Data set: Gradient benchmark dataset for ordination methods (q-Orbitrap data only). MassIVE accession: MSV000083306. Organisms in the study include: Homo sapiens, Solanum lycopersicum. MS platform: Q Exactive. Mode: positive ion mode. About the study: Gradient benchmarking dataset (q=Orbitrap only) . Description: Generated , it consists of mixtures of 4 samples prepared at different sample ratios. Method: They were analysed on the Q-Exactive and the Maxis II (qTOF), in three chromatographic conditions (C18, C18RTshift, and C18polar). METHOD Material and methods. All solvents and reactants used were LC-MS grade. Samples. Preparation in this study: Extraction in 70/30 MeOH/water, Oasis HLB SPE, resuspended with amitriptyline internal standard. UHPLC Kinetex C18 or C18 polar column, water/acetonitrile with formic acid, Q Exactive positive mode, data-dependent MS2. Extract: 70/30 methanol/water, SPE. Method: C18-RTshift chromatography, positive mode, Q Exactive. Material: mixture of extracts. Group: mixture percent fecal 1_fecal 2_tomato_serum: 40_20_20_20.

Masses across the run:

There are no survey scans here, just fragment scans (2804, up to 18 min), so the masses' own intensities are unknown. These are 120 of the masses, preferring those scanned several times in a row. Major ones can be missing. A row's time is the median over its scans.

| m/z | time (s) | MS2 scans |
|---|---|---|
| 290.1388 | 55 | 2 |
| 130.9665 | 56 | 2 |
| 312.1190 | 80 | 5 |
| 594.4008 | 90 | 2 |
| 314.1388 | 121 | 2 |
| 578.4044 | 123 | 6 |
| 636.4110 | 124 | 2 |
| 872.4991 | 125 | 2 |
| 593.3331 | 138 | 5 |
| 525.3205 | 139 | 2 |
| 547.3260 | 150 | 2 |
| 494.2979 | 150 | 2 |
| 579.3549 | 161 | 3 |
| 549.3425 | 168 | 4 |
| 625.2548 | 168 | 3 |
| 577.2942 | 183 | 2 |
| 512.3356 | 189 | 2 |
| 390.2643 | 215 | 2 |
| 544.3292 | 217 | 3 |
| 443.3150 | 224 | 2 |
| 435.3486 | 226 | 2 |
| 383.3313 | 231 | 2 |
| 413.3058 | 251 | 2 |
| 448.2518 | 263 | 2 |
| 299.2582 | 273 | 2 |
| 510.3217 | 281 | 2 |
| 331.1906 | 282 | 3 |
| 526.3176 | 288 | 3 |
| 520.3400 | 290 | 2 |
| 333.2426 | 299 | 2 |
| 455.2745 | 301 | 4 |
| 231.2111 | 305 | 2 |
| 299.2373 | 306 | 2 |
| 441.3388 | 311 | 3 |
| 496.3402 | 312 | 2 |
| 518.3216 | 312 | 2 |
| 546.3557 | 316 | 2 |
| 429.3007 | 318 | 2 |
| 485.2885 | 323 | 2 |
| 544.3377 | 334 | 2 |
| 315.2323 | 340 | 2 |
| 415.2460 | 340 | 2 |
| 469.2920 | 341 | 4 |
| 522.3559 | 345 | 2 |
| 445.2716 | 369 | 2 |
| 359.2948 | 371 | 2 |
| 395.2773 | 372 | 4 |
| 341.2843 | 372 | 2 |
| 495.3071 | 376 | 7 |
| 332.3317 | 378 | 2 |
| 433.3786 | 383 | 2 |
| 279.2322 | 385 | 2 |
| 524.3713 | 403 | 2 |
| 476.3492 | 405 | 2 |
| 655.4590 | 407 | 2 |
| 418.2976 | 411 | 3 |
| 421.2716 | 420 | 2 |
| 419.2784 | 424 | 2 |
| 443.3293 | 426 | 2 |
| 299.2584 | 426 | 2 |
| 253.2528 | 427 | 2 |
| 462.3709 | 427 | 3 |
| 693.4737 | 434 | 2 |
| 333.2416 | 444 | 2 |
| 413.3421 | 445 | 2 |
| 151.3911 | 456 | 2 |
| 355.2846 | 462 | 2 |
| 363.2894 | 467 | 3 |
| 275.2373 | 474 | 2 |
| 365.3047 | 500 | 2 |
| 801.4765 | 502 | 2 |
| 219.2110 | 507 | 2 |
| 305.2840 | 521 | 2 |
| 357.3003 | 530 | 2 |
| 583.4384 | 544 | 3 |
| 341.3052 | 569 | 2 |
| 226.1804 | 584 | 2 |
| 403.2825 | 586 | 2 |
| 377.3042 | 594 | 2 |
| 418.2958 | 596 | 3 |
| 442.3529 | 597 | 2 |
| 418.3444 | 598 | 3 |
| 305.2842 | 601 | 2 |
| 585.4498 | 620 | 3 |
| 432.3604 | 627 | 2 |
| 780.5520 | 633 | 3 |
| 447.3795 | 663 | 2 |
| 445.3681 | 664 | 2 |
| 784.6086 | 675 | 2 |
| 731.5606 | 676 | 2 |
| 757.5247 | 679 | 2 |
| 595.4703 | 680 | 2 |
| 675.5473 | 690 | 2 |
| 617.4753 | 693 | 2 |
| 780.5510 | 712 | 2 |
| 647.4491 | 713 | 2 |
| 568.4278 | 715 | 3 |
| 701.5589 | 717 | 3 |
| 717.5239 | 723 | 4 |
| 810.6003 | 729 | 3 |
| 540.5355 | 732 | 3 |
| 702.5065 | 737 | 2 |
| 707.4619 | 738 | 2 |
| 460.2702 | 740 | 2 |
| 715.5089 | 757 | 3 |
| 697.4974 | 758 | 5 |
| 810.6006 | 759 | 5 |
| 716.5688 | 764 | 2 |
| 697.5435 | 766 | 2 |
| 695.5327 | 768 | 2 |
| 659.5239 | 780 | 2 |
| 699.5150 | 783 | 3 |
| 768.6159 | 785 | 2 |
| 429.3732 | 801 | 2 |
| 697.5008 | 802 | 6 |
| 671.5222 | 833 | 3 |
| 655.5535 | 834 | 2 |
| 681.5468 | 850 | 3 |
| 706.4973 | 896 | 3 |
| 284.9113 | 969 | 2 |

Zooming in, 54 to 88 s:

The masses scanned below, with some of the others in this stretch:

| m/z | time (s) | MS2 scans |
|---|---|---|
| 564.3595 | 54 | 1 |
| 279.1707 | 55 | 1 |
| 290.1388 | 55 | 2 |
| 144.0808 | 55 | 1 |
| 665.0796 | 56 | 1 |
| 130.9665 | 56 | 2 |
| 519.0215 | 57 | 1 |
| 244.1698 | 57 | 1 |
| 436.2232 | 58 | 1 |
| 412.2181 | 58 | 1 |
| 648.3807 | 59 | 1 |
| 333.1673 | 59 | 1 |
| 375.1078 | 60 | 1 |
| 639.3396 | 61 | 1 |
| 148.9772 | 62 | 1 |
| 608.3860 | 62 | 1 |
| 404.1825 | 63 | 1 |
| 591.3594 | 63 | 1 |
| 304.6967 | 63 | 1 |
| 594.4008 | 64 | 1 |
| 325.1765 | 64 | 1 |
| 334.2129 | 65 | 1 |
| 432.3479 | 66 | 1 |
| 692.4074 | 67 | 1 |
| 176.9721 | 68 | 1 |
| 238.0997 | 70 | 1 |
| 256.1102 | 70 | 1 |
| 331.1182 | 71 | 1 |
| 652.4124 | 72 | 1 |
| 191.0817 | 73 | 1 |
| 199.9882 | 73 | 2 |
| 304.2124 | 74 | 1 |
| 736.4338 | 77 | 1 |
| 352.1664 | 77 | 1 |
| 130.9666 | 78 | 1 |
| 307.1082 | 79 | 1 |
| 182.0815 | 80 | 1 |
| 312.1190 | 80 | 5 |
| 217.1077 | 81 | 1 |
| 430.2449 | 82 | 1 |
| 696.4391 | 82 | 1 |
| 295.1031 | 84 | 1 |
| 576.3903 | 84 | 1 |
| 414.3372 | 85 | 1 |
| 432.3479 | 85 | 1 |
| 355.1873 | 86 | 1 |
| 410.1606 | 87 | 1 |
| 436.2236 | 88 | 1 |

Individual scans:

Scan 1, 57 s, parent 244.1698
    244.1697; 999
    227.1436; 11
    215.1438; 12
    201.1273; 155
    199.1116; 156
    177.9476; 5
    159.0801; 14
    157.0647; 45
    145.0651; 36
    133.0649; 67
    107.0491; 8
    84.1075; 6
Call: Assigned ions: 201.1273 C14H17O+, 199.1116 C14H15O+, 157.0647 C11H9O+, 133.0649 C9H9O+. Composition C16H22NO+; not identified further. (p = 1.00) Class: Morphinans.

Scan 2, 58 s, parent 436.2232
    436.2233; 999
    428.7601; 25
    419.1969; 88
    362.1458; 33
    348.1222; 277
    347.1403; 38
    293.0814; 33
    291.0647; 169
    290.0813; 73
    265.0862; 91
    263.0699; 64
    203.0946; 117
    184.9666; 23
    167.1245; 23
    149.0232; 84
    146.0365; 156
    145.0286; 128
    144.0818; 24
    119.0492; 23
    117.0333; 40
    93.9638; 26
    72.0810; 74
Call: Fragment formulas: 348.1222 C21H18NO4+, 291.0647 C18H11O4+, 265.0862 C17H13O3+, 145.0286 C9H5O2+. Ion C25H30N3O4+, likely [M+H]+ of C25H29N3O4; structure open. (p = 0.88).
Structure candidates for C25H29N3O4 [M+H]+, most likely first: Cadabicine, O=C1C=Cc2ccc(O)c(c2)Oc2ccc(cc2)C=CC(=O)NCCCNCCCCN1 0.27 | O=C1C=Cc2ccc(cc2)Oc2cc(ccc2O)C=CC(=O)NCCCNCCCCN1 (in silico) 0.08 | none of these 0.65

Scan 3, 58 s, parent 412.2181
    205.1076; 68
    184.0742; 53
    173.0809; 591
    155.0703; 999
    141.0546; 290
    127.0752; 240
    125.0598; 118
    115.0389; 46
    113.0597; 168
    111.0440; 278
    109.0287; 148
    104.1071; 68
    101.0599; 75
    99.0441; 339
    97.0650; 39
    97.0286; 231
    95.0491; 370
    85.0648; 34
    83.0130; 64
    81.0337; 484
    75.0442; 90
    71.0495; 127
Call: Assigned ions: 173.0809 C8H13O4+, 155.0703 C8H11O3+, 81.0337 C5H5O+. Composition C17H34NO10+; not identified further. (p = 0.94)

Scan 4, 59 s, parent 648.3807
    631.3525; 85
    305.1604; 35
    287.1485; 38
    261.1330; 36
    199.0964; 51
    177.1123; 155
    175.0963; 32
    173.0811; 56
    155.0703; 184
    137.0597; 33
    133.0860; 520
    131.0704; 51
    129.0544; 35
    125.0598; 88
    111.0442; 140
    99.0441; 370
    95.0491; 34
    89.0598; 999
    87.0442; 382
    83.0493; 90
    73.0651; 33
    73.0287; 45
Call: Ion C28H58NO15+, likely [M+NH4]+ of C28H54O15; structure open. (p = 0.97).
Structure candidates for C28H54O15 [M+NH4]+, most likely first: OCCOCCOCCOCCOCCOCCOC1COC2C(OCCOCCOCCOCCOCCO)COC12 (in silico) 0.14 | none of these 0.86

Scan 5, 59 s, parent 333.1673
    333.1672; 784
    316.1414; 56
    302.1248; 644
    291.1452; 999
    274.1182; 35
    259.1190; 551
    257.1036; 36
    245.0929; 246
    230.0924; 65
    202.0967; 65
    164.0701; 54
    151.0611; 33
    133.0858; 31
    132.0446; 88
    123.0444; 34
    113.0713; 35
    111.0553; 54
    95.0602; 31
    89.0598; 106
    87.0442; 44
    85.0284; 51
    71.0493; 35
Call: Mass differences fit CH5N to 302.1248. Peaks explained: 302.1248 C14H16N5O3+, 291.1452 C14H19N4O3+, 259.1190 C13H15N4O2+. Ion formula probably C15H21N6O3+. (p = 0.71)

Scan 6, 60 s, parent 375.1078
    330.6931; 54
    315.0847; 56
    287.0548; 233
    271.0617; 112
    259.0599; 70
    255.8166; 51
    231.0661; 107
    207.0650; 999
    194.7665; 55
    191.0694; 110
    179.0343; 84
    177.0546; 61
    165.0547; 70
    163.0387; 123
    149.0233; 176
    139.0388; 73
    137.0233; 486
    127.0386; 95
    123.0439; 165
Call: Ion C19H19O8+, likely [M+H]+ of C19H18O8; structure open. (p = 0.88)

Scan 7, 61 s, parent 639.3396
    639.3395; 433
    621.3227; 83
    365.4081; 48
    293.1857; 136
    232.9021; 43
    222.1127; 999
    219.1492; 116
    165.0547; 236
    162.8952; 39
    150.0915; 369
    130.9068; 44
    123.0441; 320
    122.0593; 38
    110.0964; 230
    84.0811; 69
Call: Ion C34H47N4O8+, likely [M+NH4]+ of C34H43N3O8; structure open. (p = 0.95)

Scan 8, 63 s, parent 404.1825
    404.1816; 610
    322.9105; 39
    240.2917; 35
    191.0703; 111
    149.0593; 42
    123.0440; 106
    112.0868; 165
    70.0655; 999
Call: Small ions: 123.0440 C7H7O2+, 112.0868 C5H10N3+, 70.0655 C4H8N+. Candidate ion formulas, none certain: C20H26N3O6+, score 0.37.

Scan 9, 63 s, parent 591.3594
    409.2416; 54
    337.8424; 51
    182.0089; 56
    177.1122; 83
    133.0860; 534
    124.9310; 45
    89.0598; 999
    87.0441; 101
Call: Assigned product ions: 177.1122 C8H17O4+, 89.0598 C4H9O2+, 87.0441 C4H7O2+. Tentatively HO-PEG13-OH, OCCOCCOCCOCCOCCOCCOCCOCCOCCOCCOCCOCCOCCO (C26H54O14, [M+H]+). (p = 0.60). Class: Organooxygen compounds.
Structure candidates for C26H54O14 [M+H]+, most likely first: HO-PEG13-OH, OCCOCCOCCOCCOCCOCCOCCOCCOCCOCCOCCOCCOCCO 0.60 | none of these 0.40

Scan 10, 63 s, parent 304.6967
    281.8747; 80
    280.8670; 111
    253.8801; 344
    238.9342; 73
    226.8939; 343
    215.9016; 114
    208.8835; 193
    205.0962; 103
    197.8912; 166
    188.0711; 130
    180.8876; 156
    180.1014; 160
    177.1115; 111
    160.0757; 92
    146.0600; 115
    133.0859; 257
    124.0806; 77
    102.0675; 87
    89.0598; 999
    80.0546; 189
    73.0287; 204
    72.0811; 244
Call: Small ions: 89.0598 C4H9O2+, 73.0287 C3H5O2+, 72.0811 C4H10N+.

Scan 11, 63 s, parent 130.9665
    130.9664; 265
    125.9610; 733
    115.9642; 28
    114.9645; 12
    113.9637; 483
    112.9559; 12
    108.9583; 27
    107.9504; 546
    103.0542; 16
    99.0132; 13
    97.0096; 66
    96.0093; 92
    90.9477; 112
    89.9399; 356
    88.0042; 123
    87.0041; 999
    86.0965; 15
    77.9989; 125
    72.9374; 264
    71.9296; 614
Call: Reads as iron adduct ion (FeC2H5NO2+). (p = 0.97)

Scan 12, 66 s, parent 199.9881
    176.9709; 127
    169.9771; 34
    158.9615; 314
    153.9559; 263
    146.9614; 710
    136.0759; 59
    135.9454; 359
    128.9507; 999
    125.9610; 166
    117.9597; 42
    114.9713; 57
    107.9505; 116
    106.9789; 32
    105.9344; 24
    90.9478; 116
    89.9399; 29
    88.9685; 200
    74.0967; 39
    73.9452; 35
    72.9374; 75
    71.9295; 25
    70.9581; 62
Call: Likely inorganic or metal-containing ion. (p = 0.80)

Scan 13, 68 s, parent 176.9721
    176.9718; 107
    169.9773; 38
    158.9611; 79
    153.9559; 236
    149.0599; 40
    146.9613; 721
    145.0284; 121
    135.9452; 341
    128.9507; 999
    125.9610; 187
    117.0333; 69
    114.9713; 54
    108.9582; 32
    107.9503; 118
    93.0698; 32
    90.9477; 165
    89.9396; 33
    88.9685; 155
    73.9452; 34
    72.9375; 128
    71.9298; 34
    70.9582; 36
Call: Likely inorganic or metal-containing ion. (p = 0.80)

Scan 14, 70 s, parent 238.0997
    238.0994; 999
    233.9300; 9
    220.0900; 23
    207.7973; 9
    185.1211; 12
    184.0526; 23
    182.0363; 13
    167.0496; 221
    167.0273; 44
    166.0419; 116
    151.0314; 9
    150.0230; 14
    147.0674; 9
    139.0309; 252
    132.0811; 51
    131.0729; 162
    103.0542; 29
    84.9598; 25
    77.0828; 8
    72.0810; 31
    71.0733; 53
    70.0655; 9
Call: Assigned ions: 184.0526 C9H11ClNO+, 166.0419 C9H9ClN+, 139.0309 C8H8Cl+, 132.0811 C9H10N+, 103.0542 C8H7+, 72.0810 C4H10N+. [M+H-H2O]+ of C13H18ClNO2; probably Radafaxine, CC1NC(C)(C)COC1(O)c1cccc(Cl)c1 or a near isomer. (p = 0.83). Class: Oxazinanes.
Structure candidates for C13H18ClNO2 [M+H-H2O]+, most likely first: Radafaxine, CC1NC(C)(C)COC1(O)c1cccc(Cl)c1 0.44 | hydroxybupropion, CC(NC(C)(C)CO)C(=O)c1cccc(Cl)c1 0.23 | none of these 0.33

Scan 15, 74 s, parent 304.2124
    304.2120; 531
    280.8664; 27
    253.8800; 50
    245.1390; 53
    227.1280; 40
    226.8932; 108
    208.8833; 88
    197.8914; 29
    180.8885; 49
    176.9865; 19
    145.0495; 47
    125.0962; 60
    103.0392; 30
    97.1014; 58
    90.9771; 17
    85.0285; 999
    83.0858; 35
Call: Assigned product ions: 245.1390 C12H21O5+, 227.1280 C12H19O4+, 145.0495 C6H9O4+, 125.0962 C8H13O+, 97.1014 C7H13+, 85.0285 C4H5O2+. Ion formula probably C15H30NO5+. (p = 0.86)

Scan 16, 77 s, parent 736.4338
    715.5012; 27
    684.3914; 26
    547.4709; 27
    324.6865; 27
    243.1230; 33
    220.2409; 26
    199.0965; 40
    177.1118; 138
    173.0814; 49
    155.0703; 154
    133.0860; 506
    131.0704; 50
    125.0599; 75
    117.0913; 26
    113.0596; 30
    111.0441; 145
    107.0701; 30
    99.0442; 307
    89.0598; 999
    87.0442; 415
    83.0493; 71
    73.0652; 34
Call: Assigned ions: 89.0598 C4H9O2+, 87.0442 C4H7O2+. Ion C32H66NO17+, likely [M+NH4]+ of C32H62O17; structure open. (p = 0.86).
Structure candidates for C32H62O17 [M+NH4]+, most likely first: OCCOCCOCCOCCOCCOCCOCCOC1COC2C(OCCOCCOCCOCCOCCOCCO)COC12 (in silico) 0.12 | none of these 0.88

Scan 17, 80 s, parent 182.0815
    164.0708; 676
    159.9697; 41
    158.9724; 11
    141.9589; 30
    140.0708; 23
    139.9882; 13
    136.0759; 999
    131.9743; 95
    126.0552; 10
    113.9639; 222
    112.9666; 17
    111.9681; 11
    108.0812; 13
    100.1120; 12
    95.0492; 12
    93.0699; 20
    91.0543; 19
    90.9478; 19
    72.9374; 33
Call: Mass differences fit H2O to 164.0708, CH2O2 to 136.0759. Assigned product ions: 164.0708 C9H10NO2+, 136.0759 C8H10NO+. Ion C9H12NO3+, likely [M+H]+ of C9H11NO3; structure open. (p = 0.89)

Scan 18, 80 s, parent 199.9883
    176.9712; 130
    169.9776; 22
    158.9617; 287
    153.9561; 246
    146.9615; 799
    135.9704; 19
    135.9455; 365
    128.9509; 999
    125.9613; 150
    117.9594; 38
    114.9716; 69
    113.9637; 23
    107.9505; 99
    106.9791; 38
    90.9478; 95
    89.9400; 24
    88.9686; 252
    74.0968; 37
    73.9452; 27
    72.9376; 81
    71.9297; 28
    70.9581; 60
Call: Likely inorganic or metal-containing ion. (p = 0.80)

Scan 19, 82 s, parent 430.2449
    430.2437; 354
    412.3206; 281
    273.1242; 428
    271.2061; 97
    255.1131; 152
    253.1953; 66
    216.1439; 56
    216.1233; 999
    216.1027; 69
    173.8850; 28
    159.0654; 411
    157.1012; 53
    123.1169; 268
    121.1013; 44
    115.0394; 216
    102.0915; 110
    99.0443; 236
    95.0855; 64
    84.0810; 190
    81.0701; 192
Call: Tentatively COC(=O)CCC(=O)OCCN1C(C)(C)CC(OC(=O)CCC(=O)OC)CC1(C)C (C21H35NO8, [M+H]+). A better scan would help confirm this. (p = 0.66).
Structure candidates for C21H35NO8 [M+H]+, most likely first: COC(=O)CCC(=O)OCCN1C(C)(C)CC(OC(=O)CCC(=O)OC)CC1(C)C 0.66 | none of these 0.34

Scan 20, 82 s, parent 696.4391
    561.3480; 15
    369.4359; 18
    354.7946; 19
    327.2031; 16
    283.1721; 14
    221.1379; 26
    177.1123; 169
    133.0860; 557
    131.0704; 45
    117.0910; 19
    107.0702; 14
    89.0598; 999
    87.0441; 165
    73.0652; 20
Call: Fragments: 177.1123 C8H17O4+, 89.0598 C4H9O2+. Tentatively HO-PEG15-OH, OCCOCCOCCOCCOCCOCCOCCOCCOCCOCCOCCOCCOCCOCCOCCO (C30H62O16, [M+NH4]+). (p = 0.57). Class: Organooxygen compounds.
Structure candidates for C30H62O16 [M+NH4]+, most likely first: HO-PEG15-OH, OCCOCCOCCOCCOCCOCCOCCOCCOCCOCCOCCOCCOCCOCCOCCO 0.57 | none of these 0.43

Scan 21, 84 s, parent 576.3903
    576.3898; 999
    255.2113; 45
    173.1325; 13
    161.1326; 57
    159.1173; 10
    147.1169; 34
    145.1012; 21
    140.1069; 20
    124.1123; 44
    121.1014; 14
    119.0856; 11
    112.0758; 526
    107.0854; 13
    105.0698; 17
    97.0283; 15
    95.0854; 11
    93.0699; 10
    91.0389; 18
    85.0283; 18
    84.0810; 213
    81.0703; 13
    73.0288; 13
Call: Fragment formulas: 112.0758 C6H10NO+, 84.0810 C5H10N+. Ion formula probably C33H54NO7+. (p = 0.76)

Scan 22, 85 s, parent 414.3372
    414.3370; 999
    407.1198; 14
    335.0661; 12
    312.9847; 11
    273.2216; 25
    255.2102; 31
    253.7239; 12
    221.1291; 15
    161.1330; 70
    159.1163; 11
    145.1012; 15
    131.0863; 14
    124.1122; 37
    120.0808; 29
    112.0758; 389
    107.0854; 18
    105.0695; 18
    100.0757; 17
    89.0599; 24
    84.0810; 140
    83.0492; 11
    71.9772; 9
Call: Fragments: 255.2102 C19H27+, 161.1330 C12H17+, 124.1122 C8H14N+, 120.0808 C8H10N+, 112.0758 C6H10NO+, 84.0810 C5H10N+. Ion C27H44NO2+, likely [M+H]+ of C27H43NO2; structure open. (p = 0.78).
Structure candidates for C27H43NO2 [M+H]+, most likely first: CC1C=CC2(NC1)OC1CC3C4CCC5CC(O)CCC5(C)C4CCC3(C)C1C2C (in silico) 0.11 | CC1CNC2=C(C1)OC1CC3C4CCC5CC(O)CCC5(C)C4CCC3(C)C1C2C 0.06 | CC1CN=C(C(C)C2CCC3C4CCC5CC(O)CCC5(C)C4CCC23C)C(=O)C1 0.05 | none of these 0.78

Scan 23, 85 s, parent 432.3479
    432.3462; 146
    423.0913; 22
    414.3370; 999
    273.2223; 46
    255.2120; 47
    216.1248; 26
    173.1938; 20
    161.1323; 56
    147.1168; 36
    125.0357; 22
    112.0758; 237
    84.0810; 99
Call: Mass differences fit H2O to 414.3370. Assigned product ions: 414.3370 C27H44NO2+, 161.1323 C12H17+, 112.0758 C6H10NO+, 84.0810 C5H10N+. [M+H]+ of C27H45NO3; a weak lead is CC1CNC2C(C)C3C(CC4C5CCC6CC(O)CCC6(C)C5CCC43C)OC2(O)C1 or something close to it. (p = 0.51). Class: Steroids and steroid derivatives.
Structure candidates for C27H45NO3 [M+H]+, most likely first: CC1CNC2C(C)C3C(CC4C5CCC6CC(O)CCC6(C)C5CCC43C)OC2(O)C1 0.18 | CC1CNC2(CC1O)OC1CC3C4CCC5CC(O)CCC5(C)C4CCC3(C)C1C2C 0.06 | Peimine, CC1CCC2N(C1)CC1C3CC4C(CC(O)C5CC(O)CCC54C)C3CCC1C2(C)O 0.03 | none of these 0.73

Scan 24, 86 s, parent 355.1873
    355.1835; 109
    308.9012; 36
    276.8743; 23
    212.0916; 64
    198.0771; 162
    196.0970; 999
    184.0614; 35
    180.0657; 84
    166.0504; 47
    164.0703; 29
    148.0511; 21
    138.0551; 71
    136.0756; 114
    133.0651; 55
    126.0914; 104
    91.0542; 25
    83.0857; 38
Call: Small ions: 138.0551 C7H8NO2+, 136.0756 C8H10NO+, 126.0914 C7H12NO+. Candidate ion formulas, none certain: C17H27N2O6+, score 0.18.

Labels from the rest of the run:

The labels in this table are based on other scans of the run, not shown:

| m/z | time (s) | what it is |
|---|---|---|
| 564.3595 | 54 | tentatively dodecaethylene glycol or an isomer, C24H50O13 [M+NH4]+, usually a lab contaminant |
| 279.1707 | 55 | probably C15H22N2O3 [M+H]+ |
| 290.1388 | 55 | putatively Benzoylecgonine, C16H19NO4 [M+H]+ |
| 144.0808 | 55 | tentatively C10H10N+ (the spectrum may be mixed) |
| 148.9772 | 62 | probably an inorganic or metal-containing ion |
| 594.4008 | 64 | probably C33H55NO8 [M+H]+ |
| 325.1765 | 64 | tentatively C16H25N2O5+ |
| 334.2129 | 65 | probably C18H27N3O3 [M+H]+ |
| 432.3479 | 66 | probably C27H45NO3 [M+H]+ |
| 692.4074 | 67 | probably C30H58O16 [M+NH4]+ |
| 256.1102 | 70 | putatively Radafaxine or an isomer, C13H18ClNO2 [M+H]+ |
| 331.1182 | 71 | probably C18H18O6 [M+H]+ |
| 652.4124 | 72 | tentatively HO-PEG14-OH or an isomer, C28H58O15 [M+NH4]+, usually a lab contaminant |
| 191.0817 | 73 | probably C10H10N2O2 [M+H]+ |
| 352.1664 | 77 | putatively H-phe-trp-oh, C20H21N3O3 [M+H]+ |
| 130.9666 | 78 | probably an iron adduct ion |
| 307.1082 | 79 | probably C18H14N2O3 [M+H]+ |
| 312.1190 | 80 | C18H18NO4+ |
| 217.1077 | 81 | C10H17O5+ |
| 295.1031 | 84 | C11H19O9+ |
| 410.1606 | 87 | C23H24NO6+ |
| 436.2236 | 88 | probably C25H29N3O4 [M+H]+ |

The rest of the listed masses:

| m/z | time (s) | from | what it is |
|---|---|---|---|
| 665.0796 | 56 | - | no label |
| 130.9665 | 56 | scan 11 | probably an iron adduct ion |
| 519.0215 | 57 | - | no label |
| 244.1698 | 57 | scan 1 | C16H22NO+ |
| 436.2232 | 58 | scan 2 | probably C25H29N3O4 [M+H]+ |
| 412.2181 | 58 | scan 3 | C17H34NO10+ |
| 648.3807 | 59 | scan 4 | probably C28H54O15 [M+NH4]+ |
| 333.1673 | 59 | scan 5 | tentatively C15H21N6O3+ |
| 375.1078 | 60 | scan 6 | probably C19H18O8 [M+H]+ |
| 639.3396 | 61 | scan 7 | probably C34H43N3O8 [M+NH4]+ |
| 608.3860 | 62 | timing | probably [M+NH4]+ of the molecule that gives 591.3594 (tentatively HO-PEG13-OH), usually a lab contaminant |
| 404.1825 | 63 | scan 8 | no label |
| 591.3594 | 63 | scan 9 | tentatively HO-PEG13-OH, C26H54O14 [M+H]+, usually a lab contaminant |
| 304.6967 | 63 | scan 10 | no label |
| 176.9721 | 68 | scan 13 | probably an inorganic or metal-containing ion |
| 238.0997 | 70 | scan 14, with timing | probably [M+H-H2O]+ of the molecule that gives 256.1102 (putatively Radafaxine or an isomer) |
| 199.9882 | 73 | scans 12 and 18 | probably an inorganic or metal-containing ion |
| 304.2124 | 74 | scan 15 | tentatively C15H30NO5+ |
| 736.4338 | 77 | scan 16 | probably C32H62O17 [M+NH4]+ |
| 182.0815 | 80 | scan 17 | probably C9H11NO3 [M+H]+ |
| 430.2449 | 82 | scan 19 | tentatively COC(=O)CCC(=O)OCCN1C(C)(C)CC(OC(=O)CCC(=O)OC)CC1(C)C, C21H35NO8 [M+H]+, usually a lab contaminant |
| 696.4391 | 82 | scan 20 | tentatively HO-PEG15-OH, C30H62O16 [M+NH4]+, usually a lab contaminant |
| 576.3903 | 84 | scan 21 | tentatively C33H54NO7+ |
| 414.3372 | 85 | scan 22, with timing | probably [M+H-H2O]+ of the molecule that gives 432.3479 (C27H45NO3) |
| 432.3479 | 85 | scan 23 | tentatively CC1CNC2C(C)C3C(CC4C5CCC6CC(O)CCC6(C)C5CCC43C)OC2(O)C1 or an isomer, C27H45NO3 [M+H]+ |
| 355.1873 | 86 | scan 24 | no label |

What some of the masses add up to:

- At 63 s, 2 masses probably come from one molecule, tentatively HO-PEG13-OH (C26H54O14), usually a lab contaminant: 591.3594 [M+H]+ and 608.3860 [M+NH4]+.
- At 70 s, 2 masses probably come from one molecule, putatively Radafaxine or an isomer (C13H18ClNO2): 256.1102 [M+H]+ and 238.0997 [M+H-H2O]+.
- At 85 s, 2 masses probably come from one molecule, tentatively CC1CNC2C(C)C3C(CC4C5CCC6CC(O)CCC6(C)C5CCC43C)OC2(O)C1 or an isomer (C27H45NO3): 432.3479 [M+H]+ and 414.3372 [M+H-H2O]+.